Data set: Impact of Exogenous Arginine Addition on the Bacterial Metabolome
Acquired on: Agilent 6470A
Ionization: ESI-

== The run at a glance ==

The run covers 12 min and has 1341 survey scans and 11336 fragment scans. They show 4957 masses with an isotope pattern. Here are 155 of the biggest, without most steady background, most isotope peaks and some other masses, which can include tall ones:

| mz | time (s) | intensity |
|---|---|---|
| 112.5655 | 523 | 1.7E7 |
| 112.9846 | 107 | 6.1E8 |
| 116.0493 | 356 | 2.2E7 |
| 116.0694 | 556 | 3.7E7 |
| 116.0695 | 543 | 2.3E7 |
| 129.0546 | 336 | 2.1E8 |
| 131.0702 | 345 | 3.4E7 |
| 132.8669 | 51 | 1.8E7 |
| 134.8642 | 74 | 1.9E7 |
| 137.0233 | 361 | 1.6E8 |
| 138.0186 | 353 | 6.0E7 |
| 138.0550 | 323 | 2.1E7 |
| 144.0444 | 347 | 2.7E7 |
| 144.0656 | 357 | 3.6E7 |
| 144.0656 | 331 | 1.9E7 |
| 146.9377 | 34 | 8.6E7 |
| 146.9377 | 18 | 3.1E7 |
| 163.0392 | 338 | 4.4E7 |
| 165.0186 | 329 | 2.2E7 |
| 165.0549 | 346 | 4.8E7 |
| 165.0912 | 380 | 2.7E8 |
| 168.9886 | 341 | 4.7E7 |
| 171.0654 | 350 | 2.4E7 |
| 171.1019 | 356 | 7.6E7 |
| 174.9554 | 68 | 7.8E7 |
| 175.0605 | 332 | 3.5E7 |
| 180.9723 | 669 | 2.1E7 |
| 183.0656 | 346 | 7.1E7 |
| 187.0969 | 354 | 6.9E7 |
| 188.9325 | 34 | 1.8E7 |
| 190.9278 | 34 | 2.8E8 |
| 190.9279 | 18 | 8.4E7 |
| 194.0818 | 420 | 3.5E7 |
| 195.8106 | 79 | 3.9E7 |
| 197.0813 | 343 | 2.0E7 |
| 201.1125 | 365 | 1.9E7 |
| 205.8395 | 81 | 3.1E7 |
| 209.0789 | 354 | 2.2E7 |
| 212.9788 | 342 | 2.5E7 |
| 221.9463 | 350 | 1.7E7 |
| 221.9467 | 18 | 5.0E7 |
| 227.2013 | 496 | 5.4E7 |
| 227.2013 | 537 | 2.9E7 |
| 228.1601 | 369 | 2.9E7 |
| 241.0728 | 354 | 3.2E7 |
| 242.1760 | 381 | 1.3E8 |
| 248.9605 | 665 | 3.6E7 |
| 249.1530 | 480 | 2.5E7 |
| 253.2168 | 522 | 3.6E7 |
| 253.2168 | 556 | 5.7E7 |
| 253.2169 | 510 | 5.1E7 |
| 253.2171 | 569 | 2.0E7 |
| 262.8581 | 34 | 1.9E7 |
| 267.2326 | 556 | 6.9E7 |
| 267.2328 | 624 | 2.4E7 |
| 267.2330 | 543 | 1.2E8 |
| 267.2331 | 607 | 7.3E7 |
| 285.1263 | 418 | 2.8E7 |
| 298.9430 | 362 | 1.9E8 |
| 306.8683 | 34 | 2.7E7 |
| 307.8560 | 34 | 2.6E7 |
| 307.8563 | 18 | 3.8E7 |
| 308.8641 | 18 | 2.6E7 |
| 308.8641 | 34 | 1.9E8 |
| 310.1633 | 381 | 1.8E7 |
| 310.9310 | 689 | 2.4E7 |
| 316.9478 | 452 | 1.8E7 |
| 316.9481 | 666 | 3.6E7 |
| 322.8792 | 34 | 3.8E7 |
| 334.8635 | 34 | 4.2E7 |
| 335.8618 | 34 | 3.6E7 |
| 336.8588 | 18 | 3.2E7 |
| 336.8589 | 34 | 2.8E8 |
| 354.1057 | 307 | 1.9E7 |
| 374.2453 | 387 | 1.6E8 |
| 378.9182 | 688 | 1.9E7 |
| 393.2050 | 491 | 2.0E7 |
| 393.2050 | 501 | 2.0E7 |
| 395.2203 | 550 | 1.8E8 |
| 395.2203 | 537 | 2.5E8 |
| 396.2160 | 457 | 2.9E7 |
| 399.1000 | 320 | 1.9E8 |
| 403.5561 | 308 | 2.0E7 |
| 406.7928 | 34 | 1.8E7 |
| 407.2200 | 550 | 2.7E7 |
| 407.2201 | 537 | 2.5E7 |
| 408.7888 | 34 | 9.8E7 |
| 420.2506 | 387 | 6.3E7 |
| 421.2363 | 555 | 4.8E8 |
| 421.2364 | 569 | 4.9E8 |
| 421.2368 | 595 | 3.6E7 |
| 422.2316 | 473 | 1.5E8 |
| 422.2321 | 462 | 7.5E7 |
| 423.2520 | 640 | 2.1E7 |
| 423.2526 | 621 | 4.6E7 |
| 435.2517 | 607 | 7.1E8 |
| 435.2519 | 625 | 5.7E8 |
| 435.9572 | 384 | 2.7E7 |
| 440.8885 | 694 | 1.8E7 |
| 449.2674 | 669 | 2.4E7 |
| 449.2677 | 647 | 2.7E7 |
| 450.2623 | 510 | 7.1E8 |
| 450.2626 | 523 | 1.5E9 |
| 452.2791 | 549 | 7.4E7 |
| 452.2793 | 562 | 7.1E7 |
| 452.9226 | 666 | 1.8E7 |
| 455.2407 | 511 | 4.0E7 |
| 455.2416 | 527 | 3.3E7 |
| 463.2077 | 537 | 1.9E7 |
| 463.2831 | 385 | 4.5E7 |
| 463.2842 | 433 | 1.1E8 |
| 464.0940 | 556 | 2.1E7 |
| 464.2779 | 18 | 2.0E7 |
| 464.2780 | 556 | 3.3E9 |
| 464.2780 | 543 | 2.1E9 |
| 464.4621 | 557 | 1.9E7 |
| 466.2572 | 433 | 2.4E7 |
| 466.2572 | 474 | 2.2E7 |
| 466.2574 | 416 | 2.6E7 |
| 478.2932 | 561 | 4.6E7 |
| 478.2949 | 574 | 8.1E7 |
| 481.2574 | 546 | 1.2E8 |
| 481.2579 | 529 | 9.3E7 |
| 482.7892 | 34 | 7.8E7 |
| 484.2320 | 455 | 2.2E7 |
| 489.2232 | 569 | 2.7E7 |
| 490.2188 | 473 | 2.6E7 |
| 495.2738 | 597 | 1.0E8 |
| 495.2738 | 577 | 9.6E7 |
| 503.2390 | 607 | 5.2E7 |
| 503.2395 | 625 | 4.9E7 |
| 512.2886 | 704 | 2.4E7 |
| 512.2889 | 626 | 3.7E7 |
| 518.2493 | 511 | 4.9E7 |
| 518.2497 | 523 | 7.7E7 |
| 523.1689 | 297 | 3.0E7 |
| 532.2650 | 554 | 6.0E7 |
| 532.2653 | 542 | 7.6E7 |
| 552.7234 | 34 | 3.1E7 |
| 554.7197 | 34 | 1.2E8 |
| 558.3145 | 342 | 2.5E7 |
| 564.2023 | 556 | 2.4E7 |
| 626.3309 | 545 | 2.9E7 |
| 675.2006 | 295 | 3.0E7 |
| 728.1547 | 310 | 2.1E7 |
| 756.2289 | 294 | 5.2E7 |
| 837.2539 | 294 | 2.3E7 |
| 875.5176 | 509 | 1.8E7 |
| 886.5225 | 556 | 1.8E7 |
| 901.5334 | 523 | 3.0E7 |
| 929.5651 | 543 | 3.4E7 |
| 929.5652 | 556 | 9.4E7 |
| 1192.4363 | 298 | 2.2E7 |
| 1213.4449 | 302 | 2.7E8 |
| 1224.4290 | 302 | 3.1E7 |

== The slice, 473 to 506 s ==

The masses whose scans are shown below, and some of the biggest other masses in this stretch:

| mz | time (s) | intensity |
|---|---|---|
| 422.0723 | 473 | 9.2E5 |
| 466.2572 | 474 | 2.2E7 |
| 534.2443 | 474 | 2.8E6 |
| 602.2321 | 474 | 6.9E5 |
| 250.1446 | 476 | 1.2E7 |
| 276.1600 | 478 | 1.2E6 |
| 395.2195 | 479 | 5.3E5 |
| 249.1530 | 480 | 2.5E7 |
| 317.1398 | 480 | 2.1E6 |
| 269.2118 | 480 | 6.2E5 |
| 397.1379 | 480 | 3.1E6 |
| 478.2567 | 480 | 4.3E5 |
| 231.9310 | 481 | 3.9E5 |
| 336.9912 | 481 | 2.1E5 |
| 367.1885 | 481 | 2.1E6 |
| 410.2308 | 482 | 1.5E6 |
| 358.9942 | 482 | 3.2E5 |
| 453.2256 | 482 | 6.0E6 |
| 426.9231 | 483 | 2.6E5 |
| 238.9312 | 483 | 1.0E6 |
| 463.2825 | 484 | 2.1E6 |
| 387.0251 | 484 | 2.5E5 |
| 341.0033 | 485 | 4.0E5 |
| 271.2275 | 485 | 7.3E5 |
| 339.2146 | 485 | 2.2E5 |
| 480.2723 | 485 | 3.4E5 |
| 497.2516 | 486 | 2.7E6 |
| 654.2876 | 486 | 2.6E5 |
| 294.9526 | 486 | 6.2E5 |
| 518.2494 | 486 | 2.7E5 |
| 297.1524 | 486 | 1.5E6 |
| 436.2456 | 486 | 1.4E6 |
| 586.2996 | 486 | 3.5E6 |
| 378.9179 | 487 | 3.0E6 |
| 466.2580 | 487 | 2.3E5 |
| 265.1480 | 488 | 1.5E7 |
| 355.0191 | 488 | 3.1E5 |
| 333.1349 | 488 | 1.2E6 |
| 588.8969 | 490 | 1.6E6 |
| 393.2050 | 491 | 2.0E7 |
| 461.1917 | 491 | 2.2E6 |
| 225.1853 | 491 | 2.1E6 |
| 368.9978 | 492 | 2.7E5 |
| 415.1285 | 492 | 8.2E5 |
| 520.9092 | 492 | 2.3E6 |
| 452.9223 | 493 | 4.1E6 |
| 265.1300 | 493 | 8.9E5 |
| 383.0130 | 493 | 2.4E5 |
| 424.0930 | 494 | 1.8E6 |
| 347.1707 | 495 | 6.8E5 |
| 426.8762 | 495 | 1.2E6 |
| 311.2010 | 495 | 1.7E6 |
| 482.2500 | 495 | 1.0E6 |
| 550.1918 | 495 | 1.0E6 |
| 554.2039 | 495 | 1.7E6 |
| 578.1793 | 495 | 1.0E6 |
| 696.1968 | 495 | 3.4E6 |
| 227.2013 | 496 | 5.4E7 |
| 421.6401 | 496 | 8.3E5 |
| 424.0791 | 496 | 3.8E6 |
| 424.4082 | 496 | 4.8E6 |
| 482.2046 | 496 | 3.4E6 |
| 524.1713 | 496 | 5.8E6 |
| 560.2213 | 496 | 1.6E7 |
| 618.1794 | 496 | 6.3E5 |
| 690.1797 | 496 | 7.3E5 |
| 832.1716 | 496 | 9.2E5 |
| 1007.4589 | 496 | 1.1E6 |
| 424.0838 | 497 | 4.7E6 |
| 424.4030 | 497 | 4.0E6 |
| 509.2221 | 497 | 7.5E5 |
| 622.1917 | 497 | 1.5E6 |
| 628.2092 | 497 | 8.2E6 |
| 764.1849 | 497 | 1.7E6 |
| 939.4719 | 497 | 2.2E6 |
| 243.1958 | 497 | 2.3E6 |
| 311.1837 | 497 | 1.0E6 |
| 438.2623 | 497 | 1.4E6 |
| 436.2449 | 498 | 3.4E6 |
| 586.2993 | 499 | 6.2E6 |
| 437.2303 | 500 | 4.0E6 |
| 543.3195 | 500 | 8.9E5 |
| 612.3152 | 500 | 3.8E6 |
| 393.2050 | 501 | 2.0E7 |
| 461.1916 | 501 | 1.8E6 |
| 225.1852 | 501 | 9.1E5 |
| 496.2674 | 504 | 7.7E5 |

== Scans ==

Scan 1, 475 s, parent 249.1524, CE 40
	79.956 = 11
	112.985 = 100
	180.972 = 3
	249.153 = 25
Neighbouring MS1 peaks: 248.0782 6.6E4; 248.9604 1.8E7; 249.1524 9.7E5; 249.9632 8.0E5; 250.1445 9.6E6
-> The ion is C12H25O3S-. Much of the strong signal is not assigned to this ion. The spectrum may be mixed.

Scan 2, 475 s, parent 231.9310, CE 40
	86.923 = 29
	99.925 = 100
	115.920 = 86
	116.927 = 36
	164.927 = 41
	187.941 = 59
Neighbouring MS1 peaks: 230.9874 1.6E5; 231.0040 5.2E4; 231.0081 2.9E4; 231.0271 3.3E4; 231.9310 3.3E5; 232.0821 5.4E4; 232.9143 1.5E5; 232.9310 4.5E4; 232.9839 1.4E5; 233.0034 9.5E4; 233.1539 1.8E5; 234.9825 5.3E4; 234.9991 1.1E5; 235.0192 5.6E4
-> Reads as inorganic or metal-containing ion.

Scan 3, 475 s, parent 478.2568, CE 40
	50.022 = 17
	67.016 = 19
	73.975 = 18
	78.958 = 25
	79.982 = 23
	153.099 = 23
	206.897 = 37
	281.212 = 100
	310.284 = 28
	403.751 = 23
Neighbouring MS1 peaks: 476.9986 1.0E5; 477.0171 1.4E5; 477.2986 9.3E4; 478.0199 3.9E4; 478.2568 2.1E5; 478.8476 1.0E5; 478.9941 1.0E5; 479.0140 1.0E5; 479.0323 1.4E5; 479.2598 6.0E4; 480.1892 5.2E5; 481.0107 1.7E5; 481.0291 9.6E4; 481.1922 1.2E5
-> Probably PE 17:1, C22H42NO8P, as [M-H]-. A better scan would help confirm this. The spectrum may be mixed.
Fragment ions:
281.212 C17H29O3-
78.958 O3P-

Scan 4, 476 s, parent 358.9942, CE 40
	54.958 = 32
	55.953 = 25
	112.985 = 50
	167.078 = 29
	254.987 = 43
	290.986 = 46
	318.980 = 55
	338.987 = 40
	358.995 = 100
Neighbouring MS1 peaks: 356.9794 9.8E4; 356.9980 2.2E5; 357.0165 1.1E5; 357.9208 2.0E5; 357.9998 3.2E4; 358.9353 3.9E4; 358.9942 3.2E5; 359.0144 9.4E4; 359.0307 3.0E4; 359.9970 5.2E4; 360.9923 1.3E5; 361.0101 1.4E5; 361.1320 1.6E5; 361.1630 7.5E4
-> Reads as inorganic or metal-containing ion.

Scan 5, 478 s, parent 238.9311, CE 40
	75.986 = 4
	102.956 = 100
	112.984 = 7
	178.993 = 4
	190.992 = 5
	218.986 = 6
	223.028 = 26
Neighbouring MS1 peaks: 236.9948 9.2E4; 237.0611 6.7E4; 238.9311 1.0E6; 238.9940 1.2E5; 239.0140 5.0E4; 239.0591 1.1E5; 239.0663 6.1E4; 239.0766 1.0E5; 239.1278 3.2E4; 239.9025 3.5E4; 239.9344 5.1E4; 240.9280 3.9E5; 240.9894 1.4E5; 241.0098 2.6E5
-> Reads as salt cluster ion (C3H3O6ClNa3-).

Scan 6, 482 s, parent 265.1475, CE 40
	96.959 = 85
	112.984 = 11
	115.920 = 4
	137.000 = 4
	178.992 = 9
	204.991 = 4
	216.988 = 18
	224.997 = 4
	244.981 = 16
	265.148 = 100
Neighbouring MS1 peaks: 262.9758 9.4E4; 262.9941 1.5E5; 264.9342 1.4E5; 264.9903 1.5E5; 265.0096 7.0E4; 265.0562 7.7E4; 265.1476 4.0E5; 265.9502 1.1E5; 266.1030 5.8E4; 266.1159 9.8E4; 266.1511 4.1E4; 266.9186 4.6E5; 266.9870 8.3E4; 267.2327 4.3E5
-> Likely Dodecyl sulfate, CCCCCCCCCCCCOS(=O)(=O)O or a close isomer (C12H26O4S, [M-H]-). Likely class: Organic sulfuric acids and derivatives. The spectrum may be mixed.
Fragment ions:
265.148 C12H25O4S- precursor
96.959 HO4S-

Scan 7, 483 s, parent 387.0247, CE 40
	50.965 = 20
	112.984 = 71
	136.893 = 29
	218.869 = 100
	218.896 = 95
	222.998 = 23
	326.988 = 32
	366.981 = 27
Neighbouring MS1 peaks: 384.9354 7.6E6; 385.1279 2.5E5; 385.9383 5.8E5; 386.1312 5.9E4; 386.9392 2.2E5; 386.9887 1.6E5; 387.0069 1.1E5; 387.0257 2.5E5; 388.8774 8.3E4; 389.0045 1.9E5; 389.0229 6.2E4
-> Reads as inorganic or metal-containing ion. The spectrum may be mixed.

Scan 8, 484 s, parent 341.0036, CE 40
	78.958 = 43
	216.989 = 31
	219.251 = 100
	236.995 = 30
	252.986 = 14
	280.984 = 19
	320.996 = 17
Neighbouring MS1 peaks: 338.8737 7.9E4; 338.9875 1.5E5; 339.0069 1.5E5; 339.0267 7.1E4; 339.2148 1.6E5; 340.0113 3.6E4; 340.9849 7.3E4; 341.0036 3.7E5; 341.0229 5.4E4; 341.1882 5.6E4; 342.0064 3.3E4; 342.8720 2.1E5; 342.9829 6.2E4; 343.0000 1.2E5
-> Precursor loses HF to 320.996, C2H4O2 to 280.984.

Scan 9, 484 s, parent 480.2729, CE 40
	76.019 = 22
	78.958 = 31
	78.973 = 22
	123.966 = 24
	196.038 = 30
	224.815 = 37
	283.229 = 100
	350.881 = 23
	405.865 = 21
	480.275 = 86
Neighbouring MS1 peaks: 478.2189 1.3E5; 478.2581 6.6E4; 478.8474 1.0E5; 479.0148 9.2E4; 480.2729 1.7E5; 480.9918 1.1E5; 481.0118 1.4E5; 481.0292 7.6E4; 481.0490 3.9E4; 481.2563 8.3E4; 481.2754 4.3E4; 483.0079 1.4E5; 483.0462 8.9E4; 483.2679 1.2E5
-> Best ion formula, uncertain: C22H43NO8P-. The spectrum may be mixed.
Fragment ions:
480.275 C22H43NO8P- precursor
78.958 O3P-

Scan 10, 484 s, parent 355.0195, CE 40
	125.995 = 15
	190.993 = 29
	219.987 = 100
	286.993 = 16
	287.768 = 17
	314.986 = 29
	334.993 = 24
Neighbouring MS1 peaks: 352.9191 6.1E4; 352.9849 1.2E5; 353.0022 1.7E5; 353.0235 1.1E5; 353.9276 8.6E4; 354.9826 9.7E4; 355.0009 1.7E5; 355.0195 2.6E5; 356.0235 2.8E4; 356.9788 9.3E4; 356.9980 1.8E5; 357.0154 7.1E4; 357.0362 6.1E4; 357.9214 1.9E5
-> Ranked ion formulas (unconfirmed): C9H12N2O11P- 0.20. The spectrum may be mixed.

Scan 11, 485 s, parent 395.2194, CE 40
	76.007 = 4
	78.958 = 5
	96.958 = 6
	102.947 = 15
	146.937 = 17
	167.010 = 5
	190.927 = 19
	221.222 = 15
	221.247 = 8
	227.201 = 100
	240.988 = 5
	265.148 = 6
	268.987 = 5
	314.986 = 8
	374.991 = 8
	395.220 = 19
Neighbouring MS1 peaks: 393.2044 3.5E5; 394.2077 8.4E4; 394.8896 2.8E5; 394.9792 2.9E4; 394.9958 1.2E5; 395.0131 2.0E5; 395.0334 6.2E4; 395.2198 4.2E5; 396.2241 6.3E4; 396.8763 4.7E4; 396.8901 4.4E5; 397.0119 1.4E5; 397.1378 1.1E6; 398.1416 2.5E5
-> Ion C18H36O7P-, likely [M-H]- of C18H37O7P; structure open. Likely class: Glycerophospholipids. A better scan would help confirm this. The spectrum may be mixed.
Fragment ions:
395.220 C18H36O7P- precursor
227.201 C14H27O2-
167.010 C4H8O5P-
78.958 O3P-
Candidates for C18H37O7P [M-H]-, with the chance of each:
(2-methoxy-3-phosphonooxypropyl) tetradecanoate, CCCCCCCCCCCCCC(=O)OCC(COP(=O)(O)O)OC, p=0.07
CCCCCCCCCCCCCC(=O)OCC(O)COP(=O)(O)OC (in silico), p=0.04
none of these, p=0.89

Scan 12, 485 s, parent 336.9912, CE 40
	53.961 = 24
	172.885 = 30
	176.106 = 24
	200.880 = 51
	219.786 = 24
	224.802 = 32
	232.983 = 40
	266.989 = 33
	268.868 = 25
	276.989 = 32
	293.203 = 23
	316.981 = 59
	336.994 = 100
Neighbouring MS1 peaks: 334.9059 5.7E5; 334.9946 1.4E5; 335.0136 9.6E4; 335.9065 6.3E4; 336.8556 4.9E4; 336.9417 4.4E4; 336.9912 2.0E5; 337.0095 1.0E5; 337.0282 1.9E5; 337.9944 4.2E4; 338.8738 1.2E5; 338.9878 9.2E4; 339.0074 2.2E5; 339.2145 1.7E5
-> Reads as inorganic or metal-containing ion. The spectrum may be mixed.

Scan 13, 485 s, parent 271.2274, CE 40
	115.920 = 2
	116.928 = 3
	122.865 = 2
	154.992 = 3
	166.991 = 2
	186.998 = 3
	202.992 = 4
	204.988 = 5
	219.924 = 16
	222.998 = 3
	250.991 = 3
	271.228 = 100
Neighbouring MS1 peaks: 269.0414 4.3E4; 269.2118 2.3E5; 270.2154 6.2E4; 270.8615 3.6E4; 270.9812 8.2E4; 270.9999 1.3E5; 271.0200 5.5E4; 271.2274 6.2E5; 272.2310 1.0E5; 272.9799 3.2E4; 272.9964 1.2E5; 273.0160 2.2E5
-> The ion is C16H31O3-. A better scan would help confirm this.

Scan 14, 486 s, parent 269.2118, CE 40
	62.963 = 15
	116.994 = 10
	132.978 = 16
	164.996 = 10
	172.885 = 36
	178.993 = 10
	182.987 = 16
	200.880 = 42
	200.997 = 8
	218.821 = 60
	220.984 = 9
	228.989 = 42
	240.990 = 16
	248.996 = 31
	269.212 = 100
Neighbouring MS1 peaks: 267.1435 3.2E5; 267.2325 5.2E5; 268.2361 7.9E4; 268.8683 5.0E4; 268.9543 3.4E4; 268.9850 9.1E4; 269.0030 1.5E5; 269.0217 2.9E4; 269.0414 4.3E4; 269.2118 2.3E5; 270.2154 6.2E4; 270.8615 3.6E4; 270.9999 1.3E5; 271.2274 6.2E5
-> Best ion formula, uncertain: C16H29O3-. Possibly formed in the source. Much of the strong signal is not assigned to this ion. The spectrum may be mixed.

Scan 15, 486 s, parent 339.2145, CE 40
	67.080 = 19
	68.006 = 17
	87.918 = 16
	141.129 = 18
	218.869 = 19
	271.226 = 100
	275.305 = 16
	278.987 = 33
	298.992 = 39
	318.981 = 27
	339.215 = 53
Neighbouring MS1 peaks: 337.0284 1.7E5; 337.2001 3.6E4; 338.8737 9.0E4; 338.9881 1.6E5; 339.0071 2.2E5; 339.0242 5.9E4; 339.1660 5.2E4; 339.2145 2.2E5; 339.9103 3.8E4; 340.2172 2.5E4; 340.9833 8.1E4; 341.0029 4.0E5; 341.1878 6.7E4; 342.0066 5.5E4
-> Best ion formula, uncertain: C17H32NaO5-. This ion alone may not settle the call. The spectrum may be mixed.

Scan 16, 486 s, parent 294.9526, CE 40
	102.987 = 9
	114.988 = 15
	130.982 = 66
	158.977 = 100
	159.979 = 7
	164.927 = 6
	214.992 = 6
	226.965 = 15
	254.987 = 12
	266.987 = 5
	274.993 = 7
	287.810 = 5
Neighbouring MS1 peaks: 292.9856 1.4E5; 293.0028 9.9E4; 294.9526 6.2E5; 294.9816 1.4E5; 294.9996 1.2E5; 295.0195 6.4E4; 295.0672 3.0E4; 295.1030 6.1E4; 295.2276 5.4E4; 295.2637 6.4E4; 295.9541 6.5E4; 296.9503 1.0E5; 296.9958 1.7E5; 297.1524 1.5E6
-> Reads as inorganic or metal-containing ion.

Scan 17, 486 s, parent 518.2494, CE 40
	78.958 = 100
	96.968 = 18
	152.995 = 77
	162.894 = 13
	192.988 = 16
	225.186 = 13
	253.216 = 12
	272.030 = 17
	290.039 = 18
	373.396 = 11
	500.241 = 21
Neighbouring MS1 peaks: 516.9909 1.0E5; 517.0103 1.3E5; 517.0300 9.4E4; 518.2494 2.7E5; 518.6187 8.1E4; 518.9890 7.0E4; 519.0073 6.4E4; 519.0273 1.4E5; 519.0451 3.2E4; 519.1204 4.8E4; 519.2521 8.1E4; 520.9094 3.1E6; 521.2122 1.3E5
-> Tentatively the lipid LPS 16:0 (C22H44NO9P, [M+Na-2H]-). This ion alone may not settle the call.
Fragment ions:
500.241 C22H40NNaO8P-
290.039 C8H14NNaO7P-
253.216 C16H29O2-
225.186 C14H25O2-
96.968 H2O4P-
78.958 O3P-

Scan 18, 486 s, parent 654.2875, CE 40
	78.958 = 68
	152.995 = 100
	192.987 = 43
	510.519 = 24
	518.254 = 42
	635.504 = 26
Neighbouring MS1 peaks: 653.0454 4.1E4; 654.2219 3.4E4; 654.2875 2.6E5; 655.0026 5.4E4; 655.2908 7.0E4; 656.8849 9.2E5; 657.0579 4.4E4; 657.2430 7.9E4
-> Ion C26H48F3NO12P-, likely [M+CF3COO]- of C24H48NO10P; structure open. Likely class: Glycerophospholipids. This ion alone may not settle the call.
Fragment ions:
78.958 O3P-

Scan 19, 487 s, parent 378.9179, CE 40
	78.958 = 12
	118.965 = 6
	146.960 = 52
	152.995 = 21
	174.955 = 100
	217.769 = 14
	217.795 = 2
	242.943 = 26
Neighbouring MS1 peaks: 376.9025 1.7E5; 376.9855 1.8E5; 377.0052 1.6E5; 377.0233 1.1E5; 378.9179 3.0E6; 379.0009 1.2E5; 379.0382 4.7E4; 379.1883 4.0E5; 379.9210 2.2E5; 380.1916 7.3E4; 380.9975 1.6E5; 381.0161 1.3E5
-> Reads as inorganic or metal-containing ion.

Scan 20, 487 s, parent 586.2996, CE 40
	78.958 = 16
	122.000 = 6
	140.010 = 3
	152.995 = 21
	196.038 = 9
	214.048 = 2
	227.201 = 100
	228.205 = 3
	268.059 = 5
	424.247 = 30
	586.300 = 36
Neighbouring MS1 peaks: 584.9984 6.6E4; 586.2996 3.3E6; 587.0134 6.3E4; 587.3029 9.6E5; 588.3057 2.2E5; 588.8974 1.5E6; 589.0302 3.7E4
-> Comes out with scan 18, and the two masses fit one molecule, C24H48NO10P, as [M+CF3COO]- there and [M+HCOO]- here. So this ion is probably C25H49NO12P-.
Fragment ions:
586.300 C25H49NO12P- precursor
424.247 C19H39NO7P-
227.201 C14H27O2-
152.995 C3H6O5P-
122.000 C2H5NO3P-
78.958 O3P-
Candidates for C25H50NO12P [M-H]-, with the chance of each:
CCCCCCCCCCCCCC(=O)OCC(O)COP(=O)(O)OCCNCC1(O)OCC(O)C(O)C1O (in silico), p=0.10
none of these, p=0.90

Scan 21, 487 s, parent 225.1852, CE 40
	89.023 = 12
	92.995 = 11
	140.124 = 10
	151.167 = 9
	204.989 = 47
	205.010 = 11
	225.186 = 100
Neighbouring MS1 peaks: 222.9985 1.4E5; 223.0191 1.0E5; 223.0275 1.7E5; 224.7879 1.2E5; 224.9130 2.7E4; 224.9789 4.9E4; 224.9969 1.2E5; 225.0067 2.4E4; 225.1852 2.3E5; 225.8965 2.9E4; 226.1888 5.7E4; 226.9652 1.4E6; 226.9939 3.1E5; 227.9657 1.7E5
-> Best ion formula, uncertain: C14H25O2-. The spectrum may be mixed.

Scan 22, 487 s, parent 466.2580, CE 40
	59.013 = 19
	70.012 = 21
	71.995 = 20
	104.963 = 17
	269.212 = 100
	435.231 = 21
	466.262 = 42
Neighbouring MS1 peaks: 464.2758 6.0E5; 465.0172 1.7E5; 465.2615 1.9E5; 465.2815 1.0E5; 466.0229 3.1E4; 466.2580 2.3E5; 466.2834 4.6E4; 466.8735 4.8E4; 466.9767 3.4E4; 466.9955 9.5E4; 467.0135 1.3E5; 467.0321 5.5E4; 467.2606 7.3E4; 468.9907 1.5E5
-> The ion is C21H41NO8P-. Likely class: Glycerophospholipids. A better scan would help confirm this. The spectrum may be mixed.
Fragment ions:
269.212 C16H29O3-
59.013 C2H3O2-

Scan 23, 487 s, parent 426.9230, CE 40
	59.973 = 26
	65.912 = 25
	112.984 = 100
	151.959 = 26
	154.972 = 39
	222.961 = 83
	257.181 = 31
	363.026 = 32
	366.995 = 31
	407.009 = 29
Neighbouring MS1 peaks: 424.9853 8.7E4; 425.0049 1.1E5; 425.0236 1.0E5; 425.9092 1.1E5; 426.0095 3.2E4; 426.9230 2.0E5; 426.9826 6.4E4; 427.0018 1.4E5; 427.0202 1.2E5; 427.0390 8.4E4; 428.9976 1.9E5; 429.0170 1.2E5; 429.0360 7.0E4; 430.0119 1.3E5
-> Reads as inorganic or metal-containing ion. The spectrum may be mixed.

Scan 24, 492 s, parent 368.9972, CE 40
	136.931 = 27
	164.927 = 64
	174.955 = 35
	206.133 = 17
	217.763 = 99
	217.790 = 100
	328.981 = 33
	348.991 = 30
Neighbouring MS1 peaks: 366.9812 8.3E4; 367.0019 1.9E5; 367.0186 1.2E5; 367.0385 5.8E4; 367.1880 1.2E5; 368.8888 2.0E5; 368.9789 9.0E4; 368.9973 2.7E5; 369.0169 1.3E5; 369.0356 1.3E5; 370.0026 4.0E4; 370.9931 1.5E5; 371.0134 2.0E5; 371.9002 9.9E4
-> Reads as inorganic or metal-containing ion. The spectrum may be mixed.

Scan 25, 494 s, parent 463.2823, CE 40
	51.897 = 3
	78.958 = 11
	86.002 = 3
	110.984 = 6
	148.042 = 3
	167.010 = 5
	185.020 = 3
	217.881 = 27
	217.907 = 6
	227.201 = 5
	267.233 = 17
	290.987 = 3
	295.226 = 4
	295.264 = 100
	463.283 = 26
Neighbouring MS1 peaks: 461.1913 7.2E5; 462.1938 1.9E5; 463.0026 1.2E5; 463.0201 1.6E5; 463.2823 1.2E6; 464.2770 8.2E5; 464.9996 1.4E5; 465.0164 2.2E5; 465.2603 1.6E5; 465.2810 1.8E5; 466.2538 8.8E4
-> Ion C23H44O7P-, likely [M-H]- of C23H45O7P; structure open. Likely class: Glycerophospholipids.
Fragment ions:
463.283 C23H44O7P- precursor
295.264 C19H35O2-
295.226 C18H31O3-
267.233 C17H31O2-
227.201 C14H27O2-
167.010 C4H8O5P-
110.984 CH4O4P-
78.958 O3P-

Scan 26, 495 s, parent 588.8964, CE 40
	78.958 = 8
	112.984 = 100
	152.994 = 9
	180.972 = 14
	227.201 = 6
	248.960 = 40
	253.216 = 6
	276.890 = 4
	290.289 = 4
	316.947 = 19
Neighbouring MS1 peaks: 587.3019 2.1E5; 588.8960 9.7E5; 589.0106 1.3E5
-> Reads as inorganic or metal-containing ion.

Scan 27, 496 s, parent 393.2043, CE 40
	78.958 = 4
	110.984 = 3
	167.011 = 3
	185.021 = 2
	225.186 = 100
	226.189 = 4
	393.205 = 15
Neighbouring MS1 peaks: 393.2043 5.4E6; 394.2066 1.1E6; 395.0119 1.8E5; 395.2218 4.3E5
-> Ion C18H34O7P-, likely [M-H]- of C18H35O7P; structure open. Likely class: Glycerophospholipids.
Fragment ions:
393.205 C18H34O7P- precursor
225.186 C14H25O2-
Candidates for C18H35O7P [M-H]-, with the chance of each:
CCCCC=CCCCCCCCC(=O)OCC(O)COP(=O)(O)OC (in silico), p=0.11
CCCCC=CCCCCCCCC(=O)OC(CO)COP(=O)(O)OC (in silico), p=0.07
none of these, p=0.82

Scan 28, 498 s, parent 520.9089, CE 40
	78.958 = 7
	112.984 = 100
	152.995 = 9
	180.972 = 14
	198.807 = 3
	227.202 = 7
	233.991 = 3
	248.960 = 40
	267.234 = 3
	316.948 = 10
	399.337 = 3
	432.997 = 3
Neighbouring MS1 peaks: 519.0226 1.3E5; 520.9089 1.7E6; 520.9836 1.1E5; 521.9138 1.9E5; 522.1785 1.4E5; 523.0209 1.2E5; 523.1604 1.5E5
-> Reads as inorganic or metal-containing ion.

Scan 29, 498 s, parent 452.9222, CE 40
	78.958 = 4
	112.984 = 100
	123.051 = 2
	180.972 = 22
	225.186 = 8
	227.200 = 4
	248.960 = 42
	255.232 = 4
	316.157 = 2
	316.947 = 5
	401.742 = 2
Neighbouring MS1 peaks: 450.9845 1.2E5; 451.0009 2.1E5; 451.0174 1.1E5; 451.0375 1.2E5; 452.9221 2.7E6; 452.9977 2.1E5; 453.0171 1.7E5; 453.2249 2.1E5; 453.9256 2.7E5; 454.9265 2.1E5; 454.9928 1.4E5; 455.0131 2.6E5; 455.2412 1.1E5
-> Reads as inorganic or metal-containing ion.

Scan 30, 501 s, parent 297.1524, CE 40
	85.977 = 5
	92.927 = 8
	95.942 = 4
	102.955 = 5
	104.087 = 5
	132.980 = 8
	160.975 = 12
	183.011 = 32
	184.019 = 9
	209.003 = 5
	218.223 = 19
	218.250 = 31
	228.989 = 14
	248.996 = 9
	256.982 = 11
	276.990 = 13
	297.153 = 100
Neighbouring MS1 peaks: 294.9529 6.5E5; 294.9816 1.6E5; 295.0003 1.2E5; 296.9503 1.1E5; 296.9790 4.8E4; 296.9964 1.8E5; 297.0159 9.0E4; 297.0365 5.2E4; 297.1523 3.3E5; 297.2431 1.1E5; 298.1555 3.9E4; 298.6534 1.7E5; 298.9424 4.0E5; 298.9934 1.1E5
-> The ion is C16H25O3S-. A better scan would help confirm this. The spectrum may be mixed.

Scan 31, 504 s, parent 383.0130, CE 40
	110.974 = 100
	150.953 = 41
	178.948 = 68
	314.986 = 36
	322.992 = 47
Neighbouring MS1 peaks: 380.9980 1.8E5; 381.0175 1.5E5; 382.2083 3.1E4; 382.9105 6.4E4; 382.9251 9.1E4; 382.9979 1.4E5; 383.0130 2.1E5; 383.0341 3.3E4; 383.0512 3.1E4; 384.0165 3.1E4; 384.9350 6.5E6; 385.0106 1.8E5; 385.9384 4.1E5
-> Reads as inorganic or metal-containing ion. The spectrum may be mixed.

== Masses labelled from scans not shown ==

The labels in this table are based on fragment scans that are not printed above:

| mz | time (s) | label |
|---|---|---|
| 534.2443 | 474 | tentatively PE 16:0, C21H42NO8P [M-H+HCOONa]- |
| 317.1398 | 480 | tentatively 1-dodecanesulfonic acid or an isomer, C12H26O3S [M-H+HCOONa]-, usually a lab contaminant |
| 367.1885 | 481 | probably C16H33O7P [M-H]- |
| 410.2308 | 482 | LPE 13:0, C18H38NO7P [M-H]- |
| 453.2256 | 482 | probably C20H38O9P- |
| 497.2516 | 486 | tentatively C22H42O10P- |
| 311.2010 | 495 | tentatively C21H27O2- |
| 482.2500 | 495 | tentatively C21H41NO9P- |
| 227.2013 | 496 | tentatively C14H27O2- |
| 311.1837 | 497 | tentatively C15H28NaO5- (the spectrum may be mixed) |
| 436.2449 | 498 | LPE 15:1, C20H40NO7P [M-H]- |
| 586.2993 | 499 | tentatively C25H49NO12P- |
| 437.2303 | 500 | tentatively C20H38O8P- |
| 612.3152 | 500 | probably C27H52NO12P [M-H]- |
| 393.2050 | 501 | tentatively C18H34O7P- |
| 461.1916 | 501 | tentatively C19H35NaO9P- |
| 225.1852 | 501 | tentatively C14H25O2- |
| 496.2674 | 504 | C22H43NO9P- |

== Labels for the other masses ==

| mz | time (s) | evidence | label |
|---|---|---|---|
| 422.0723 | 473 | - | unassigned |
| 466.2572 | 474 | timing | probably [M-H]- of the molecule that gives 534.2443 (tentatively PE 16:0) |
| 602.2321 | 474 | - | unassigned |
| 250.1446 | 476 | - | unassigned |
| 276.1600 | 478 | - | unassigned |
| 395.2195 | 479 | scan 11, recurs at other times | probably C18H37O7P [M-H]- (the spectrum may be mixed) (perhaps background, or a peak's tail) |
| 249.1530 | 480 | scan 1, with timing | probably [M-H]- of the molecule that gives 317.1398 (tentatively 1-dodecanesulfonic acid or an isomer), usually a lab contaminant |
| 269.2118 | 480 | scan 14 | tentatively C16H29O3- (the spectrum may be mixed) |
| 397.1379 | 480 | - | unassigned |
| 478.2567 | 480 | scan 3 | likely PE 17:1, C22H42NO8P [M-H]- (the spectrum may be mixed) |
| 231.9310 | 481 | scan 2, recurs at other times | probably an inorganic or metal-containing ion (perhaps background, or a peak's tail) |
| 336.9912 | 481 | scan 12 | probably an inorganic or metal-containing ion |
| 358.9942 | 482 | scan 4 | probably an inorganic or metal-containing ion |
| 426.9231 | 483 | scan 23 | probably an inorganic or metal-containing ion |
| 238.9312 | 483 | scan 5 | probably a salt cluster ion |
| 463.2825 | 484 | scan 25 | probably C23H45O7P [M-H]- |
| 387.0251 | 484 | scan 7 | probably an inorganic or metal-containing ion |
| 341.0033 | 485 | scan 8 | unassigned |
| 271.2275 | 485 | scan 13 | probably C16H31O3- |
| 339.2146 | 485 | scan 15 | tentatively C17H32NaO5- (the spectrum may be mixed) |
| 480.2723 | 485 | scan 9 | tentatively C22H43NO8P- (the spectrum may be mixed) |
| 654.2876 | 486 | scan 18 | probably C24H48NO10P [M+CF3COO]- |
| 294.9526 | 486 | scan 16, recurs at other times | probably an inorganic or metal-containing ion (perhaps background, or a peak's tail) |
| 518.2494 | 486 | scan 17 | tentatively LPS 16:0, C22H44NO9P [M+Na-2H]- |
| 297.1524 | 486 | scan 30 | probably C16H25O3S- (the spectrum may be mixed) |
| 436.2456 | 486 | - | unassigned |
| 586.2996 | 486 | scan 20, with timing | probably [M+HCOO]- of the molecule that gives 654.2876 (C24H48NO10P) |
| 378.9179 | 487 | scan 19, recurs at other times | probably an inorganic or metal-containing ion (perhaps background, or a peak's tail) |
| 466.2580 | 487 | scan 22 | probably C21H41NO8P- (the spectrum may be mixed) |
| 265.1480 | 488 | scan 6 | likely Dodecyl sulfate or an isomer, C12H26O4S [M-H]- (the spectrum may be mixed), usually a lab contaminant |
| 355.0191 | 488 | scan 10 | unassigned |
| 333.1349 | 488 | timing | probably [M-H+HCOONa]- of the molecule that gives 265.1480 (likely Dodecyl sulfate or an isomer), usually a lab contaminant |
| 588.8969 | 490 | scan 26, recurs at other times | probably an inorganic or metal-containing ion (perhaps background, or a peak's tail) |
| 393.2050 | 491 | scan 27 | probably C18H35O7P [M-H]- |
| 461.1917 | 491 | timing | probably [M-H+HCOONa]- of the molecule that gives 393.2050 (C18H35O7P) |
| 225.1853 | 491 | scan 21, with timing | C14H25O2-, probably an in-source fragment of the molecule that gives 393.2050 (C18H35O7P) |
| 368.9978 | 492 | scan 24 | probably an inorganic or metal-containing ion |
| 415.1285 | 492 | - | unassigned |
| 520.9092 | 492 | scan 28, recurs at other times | probably an inorganic or metal-containing ion (perhaps background, or a peak's tail) |
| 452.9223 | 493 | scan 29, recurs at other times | probably an inorganic or metal-containing ion (perhaps background, or a peak's tail) |
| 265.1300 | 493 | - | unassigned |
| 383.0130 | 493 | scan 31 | probably an inorganic or metal-containing ion |
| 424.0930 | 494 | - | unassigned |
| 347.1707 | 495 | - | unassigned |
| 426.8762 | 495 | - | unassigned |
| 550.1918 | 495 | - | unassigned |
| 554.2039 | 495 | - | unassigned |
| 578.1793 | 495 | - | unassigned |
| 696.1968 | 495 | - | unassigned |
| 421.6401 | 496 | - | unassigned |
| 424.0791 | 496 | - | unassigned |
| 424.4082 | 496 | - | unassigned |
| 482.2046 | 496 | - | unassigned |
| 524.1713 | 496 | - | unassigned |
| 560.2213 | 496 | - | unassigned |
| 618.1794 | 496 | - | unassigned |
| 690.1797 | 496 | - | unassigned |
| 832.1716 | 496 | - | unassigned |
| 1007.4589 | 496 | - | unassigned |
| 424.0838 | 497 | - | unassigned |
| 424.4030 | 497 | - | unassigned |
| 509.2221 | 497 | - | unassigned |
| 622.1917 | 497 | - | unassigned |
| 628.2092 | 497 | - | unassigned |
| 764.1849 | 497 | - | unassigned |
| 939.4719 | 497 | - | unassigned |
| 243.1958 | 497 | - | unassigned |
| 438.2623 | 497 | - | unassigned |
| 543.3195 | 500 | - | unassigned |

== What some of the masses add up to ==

- At 474 s, 2 masses probably come from one molecule, tentatively PE 16:0 (C21H42NO8P): 534.2443 [M-H+HCOONa]- and 466.2572 [M-H]-.
- At 480 s, 2 masses probably come from one molecule, tentatively 1-dodecanesulfonic acid or an isomer (C12H26O3S), usually a lab contaminant: 317.1398 [M-H+HCOONa]- and 249.1530 [M-H]-.
- At 486 s, 2 masses probably come from one molecule, C24H48NO10P: 654.2876 [M+CF3COO]- and 586.2996 [M+HCOO]-.
- At 488 s, 2 masses probably come from one molecule, likely Dodecyl sulfate or an isomer (C12H26O4S), usually a lab contaminant: 265.1480 [M-H]- and 333.1349 [M-H+HCOONa]-.
- At 491 s, 3 masses probably come from one molecule, C18H35O7P: 393.2050 [M-H]-, 461.1917 [M-H+HCOONa]- and 225.1853 fragment.